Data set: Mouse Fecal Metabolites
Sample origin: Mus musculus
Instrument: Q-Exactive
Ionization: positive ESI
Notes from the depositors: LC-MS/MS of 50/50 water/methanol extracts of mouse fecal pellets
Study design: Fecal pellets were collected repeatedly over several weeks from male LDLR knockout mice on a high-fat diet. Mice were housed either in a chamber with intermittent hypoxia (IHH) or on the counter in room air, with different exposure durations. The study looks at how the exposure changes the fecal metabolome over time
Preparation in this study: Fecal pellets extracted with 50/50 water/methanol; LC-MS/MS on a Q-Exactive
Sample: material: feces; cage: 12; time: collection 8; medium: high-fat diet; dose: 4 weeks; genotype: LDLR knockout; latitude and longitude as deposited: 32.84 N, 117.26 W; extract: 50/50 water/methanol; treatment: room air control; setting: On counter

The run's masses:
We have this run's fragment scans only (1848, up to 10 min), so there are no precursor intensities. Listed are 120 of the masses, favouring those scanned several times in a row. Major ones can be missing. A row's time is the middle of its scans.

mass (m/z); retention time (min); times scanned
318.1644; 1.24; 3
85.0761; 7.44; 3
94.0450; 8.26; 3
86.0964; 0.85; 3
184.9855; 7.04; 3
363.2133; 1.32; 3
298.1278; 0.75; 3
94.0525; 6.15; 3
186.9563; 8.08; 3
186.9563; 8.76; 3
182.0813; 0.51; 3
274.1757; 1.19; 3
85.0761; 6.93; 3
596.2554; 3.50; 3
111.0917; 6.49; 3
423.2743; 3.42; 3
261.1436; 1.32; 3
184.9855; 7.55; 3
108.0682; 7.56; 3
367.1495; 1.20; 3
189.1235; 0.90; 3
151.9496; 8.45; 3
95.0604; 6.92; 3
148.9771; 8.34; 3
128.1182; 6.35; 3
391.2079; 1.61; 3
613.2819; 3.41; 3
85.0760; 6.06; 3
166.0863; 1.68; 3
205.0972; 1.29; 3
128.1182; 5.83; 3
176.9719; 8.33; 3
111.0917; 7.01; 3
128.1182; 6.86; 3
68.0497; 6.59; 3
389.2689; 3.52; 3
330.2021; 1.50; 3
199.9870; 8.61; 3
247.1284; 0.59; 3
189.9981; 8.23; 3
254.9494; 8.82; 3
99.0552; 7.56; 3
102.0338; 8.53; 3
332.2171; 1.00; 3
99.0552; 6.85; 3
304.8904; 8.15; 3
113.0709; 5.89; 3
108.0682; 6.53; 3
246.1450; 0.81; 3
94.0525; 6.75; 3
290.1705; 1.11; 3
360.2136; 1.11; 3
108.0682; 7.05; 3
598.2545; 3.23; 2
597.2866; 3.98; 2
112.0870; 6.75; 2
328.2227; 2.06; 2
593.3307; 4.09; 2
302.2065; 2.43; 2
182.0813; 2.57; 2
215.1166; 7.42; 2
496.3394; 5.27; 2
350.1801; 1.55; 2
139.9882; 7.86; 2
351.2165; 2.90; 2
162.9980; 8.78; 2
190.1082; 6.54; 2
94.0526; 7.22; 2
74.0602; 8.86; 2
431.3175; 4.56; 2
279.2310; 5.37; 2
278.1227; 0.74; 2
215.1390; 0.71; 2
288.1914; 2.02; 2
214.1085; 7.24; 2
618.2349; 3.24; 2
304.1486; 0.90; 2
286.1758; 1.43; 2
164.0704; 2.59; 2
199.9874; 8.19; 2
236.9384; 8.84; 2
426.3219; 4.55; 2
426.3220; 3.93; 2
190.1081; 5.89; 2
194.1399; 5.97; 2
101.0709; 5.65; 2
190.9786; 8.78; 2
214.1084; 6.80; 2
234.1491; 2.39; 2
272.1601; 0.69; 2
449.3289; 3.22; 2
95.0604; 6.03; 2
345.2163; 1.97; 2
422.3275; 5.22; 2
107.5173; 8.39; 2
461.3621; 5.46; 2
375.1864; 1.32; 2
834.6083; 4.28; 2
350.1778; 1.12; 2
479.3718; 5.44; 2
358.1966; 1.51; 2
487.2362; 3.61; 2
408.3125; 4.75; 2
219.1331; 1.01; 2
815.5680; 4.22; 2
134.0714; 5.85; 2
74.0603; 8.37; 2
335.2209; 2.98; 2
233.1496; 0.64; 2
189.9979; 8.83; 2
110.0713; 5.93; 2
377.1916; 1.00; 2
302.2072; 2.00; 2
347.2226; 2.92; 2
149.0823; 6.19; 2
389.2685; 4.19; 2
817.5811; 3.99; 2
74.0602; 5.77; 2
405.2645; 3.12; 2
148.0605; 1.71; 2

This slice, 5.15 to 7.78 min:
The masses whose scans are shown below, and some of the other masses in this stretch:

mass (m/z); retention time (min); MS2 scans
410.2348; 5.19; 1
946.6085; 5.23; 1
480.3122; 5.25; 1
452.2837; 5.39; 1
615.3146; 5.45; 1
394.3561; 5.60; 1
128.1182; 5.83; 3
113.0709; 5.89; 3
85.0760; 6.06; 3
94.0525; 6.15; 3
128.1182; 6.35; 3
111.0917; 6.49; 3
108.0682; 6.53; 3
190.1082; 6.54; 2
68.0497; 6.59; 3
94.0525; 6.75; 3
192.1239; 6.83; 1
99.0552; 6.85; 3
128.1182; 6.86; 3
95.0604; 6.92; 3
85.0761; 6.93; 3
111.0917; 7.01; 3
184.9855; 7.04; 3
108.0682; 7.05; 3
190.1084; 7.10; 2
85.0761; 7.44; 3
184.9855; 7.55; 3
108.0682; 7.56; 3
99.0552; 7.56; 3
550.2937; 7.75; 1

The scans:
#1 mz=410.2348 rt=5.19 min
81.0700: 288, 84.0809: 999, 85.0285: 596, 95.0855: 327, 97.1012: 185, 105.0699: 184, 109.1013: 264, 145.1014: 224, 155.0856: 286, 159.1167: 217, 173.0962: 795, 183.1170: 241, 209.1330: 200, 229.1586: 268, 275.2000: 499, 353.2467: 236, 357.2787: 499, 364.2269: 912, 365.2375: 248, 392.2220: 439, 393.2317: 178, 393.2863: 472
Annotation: Tentative composition C25H32NO4+. A better scan would help confirm this.
Peaks: 81.0700 C6H9+; 84.0809 C5H10N+; 85.0285 C4H5O2+; 95.0855 C7H11+; 97.1012 C7H13+; 105.0699 C8H9+; 109.1013 C8H13+; 145.1014 C11H13+; 155.0856 C12H11+; 159.1167 C12H15+; 173.0962 C12H13O+; 183.1170 C14H15+; 209.1330 C16H17+; 229.1586 C16H21O+ loss of C9H11NO3; 275.2000 C18H27O2+ loss of C7H5NO2; 364.2269 C24H30NO2+ loss of CH2O2; 392.2220 C25H30NO3+ loss of H2O; 393.2317 C25H31NO3+•

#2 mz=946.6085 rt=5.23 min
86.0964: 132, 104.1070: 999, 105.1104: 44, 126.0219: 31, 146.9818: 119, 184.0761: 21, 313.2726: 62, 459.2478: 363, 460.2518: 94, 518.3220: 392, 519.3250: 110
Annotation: Low-mass fragments fit 104.1070 C5H14NO+, 86.0964 C5H12N+. Formula: undetermined. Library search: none.

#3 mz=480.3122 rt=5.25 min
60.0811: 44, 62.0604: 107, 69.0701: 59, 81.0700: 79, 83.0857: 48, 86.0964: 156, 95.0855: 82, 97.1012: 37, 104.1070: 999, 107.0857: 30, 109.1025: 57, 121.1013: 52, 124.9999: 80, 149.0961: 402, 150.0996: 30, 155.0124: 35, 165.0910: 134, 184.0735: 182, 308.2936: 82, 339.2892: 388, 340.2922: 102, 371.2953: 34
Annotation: Tentative composition C23H47NO7P+. Class: Glycerophospholipids.
Peaks: 60.0811 C3H10N+; 62.0604 C2H8NO+; 69.0701 C5H9+; 81.0700 C6H9+; 83.0857 C6H11+; 86.0964 C5H12N+; 95.0855 C7H11+; 104.1070 C5H14NO+; 121.1013 C9H13+; 124.9999 C2H6O4P+; 149.0961 C10H13O+; 165.0910 C10H13O2+; 184.0735 C5H15NO4P+; 308.2936 C20H38NO+ loss of C3H9O6P; 339.2892 C21H39O3+ loss of C2H8NO4P

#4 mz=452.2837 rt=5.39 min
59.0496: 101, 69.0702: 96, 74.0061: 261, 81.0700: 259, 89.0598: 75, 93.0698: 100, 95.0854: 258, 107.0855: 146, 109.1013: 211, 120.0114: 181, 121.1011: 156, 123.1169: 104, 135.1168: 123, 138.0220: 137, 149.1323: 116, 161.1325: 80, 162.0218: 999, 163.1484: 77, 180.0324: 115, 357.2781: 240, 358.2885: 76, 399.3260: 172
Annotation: [M+H]+ of C25H41NO4S; best candidate, uncertain: CC(=O)NC(CS(=O)CC=C(C)CCC=C(C)CCC=C(C)CCC=C(C)C)C(=O)O.
Peaks: 59.0496 C3H7O+; 69.0702 C5H9+; 74.0061 C2H4NS+; 81.0700 C6H9+; 93.0698 C7H9+; 95.0854 C7H11+; 107.0855 C8H11+; 109.1013 C8H13+; 120.0114 C3H6NO2S+; 121.1011 C9H13+; 123.1169 C9H15+; 135.1168 C10H15+; 138.0220 C3H8NO3S+; 149.1323 C11H17+; 161.1325 C12H17+; 162.0218 C5H8NO3S+; 163.1484 C12H19+; 180.0324 C5H10NO4S+; 357.2781 C24H37O2+ loss of CH5NO2S
Possible structures for C25H41NO4S [M+H]+ (probability): CC(=O)NC(CS(=O)CC=C(C)CCC=C(C)CCC=C(C)CCC=C(C)C)C(=O)O (0.50); something else (0.50)

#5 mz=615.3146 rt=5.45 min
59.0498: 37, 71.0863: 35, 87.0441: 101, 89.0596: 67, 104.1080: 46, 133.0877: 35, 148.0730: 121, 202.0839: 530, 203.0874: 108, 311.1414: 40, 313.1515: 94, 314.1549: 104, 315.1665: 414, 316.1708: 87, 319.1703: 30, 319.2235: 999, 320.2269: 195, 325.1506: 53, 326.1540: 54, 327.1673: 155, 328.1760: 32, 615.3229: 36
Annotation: Tentative composition C33H44N4NaO6+. A better scan would help confirm this.
Peaks: 87.0441 C4H7O2+; 104.1080 C5H14NO+; 148.0730 C7H11NNaO+; 202.0839 C10H13NNaO2+; 314.1549 C22H20NO+; 326.1540 C23H20NO+
Possible structures for C33H44N4O6 [M+Na]+ (probability): Urobilinogen, CCC1=C(C)C(Cc2[nH]c(Cc3[nH]c(CC4NC(=O)C(C)=C4CC)c(C)c3CCC(=O)O)c(CCC(=O)O)c2C)NC1=O (0.23); something else (0.77)

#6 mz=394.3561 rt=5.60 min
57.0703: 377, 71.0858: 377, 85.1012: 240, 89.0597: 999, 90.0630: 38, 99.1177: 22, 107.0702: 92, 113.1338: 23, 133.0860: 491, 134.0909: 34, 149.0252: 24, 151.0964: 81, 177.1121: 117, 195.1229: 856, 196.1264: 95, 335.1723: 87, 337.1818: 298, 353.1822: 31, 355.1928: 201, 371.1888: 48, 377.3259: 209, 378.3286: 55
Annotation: Low-mass fragments fit 107.0702 C4H11O3+, 89.0597 C4H9O2+, 85.1012 C6H13+, 71.0858 C5H11+, 57.0703 C4H9+. Formula: undetermined. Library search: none.

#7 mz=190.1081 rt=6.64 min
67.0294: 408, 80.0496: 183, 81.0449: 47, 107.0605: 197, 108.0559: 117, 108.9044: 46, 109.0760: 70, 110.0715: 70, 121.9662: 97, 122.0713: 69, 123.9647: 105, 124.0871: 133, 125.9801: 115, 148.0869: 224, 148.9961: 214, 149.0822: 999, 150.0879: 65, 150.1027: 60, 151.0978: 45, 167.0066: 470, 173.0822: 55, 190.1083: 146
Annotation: Tentative composition C9H12N5+.
Peaks: 67.0294 C3H3N2+ loss of C6H9N3; 80.0496 C5H6N+ loss of C4H6N4; 81.0449 C4H5N2+ loss of C5H7N3; 107.0605 C6H7N2+ loss of C3H5N3; 108.0559 C5H6N3+ loss of C4H6N2; 109.0760 C6H9N2+ loss of C3H3N3; 110.0715 C5H8N3+ loss of C4H4N2; 122.0713 C6H8N3+ loss of C3H4N2; 124.0871 C6H10N3+ loss of C3H2N2; 148.0869 C8H10N3+ loss of CH2N2; 149.0822 C7H9N4+ loss of C2H3N; 150.1027 C8H12N3+ loss of CN2; 151.0978 C7H11N4+ loss of C2HN; 173.0822 C9H9N4+ loss of NH3; 190.1083 C9H12N5+ (precursor)

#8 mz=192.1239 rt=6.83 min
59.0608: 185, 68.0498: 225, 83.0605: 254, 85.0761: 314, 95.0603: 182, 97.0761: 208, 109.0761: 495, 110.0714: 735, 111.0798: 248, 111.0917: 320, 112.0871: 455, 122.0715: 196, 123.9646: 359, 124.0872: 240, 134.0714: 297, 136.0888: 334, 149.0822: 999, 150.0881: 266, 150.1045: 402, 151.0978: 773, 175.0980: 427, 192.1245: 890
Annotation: Tentative composition C9H14N5+.
Peaks: 59.0608 C2H7N2+ loss of C7H7N3; 68.0498 C4H6N+ loss of C5H8N4; 83.0605 C4H7N2+ loss of C5H7N3; 85.0761 C4H9N2+ loss of C5H5N3; 95.0603 C5H7N2+ loss of C4H7N3; 97.0761 C5H9N2+ loss of C4H5N3; 109.0761 C6H9N2+ loss of C3H5N3; 110.0714 C5H8N3+ loss of C4H6N2; 111.0917 C6H11N2+ loss of C3H3N3; 112.0871 C5H10N3+ loss of C4H4N2; 122.0715 C6H8N3+ loss of C3H6N2; 124.0872 C6H10N3+ loss of C3H4N2; 134.0714 C7H8N3+ loss of C2H6N2; 149.0822 C7H9N4+ loss of C2H5N; 151.0978 C7H11N4+ loss of C2H3N; 175.0980 C9H11N4+ loss of NH3; 192.1245 C9H14N5+ (precursor)

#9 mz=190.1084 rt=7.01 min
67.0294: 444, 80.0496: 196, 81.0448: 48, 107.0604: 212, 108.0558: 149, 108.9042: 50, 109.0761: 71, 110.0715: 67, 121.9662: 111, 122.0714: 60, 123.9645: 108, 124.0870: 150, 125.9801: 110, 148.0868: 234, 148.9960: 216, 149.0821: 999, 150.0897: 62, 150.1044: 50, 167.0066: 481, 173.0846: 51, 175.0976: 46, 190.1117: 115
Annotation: Tentative composition C9H12N5+.
Peaks: 67.0294 C3H3N2+ loss of C6H9N3; 80.0496 C5H6N+ loss of C4H6N4; 81.0448 C4H5N2+ loss of C5H7N3; 107.0604 C6H7N2+ loss of C3H5N3; 108.0558 C5H6N3+ loss of C4H6N2; 109.0761 C6H9N2+ loss of C3H3N3; 110.0715 C5H8N3+ loss of C4H4N2; 122.0714 C6H8N3+ loss of C3H4N2; 124.0870 C6H10N3+ loss of C3H2N2; 148.0868 C8H10N3+ loss of CH2N2; 149.0821 C7H9N4+ loss of C2H3N

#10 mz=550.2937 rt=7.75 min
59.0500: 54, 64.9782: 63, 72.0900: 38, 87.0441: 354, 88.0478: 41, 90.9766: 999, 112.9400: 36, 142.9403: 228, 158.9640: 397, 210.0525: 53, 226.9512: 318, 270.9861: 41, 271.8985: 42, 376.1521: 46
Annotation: Low-mass fragments fit 87.0441 C4H7O2+, 59.0500 C3H7O+. Formula candidates: C24H50NNaO7PS+ 0.13. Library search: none.

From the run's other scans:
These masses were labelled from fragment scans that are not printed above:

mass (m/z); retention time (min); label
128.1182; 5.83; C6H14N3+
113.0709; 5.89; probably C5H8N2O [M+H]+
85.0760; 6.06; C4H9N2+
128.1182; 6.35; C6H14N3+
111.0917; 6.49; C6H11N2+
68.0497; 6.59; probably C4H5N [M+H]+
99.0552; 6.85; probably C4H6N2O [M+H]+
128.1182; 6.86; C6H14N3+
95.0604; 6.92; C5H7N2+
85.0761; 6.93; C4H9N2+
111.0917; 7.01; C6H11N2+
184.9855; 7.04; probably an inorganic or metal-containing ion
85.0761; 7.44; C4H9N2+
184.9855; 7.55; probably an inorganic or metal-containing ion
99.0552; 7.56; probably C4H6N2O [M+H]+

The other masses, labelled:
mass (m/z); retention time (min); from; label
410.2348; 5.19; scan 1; tentatively C25H32NO4+
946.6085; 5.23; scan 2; no label
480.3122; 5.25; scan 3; tentatively C23H47NO7P+
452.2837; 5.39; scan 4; tentatively CC(=O)NC(CS(=O)CC=C(C)CCC=C(C)CCC=C(C)CCC=C(C)C)C(=O)O, C25H41NO4S [M+H]+
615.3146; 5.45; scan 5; tentatively C33H44N4NaO6+
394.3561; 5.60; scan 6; no label
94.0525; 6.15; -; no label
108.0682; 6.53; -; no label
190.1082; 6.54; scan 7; tentatively C9H12N5+
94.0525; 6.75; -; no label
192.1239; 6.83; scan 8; tentatively C9H14N5+
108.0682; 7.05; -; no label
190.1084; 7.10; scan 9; tentatively C9H12N5+
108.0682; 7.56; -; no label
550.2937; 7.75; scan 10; no label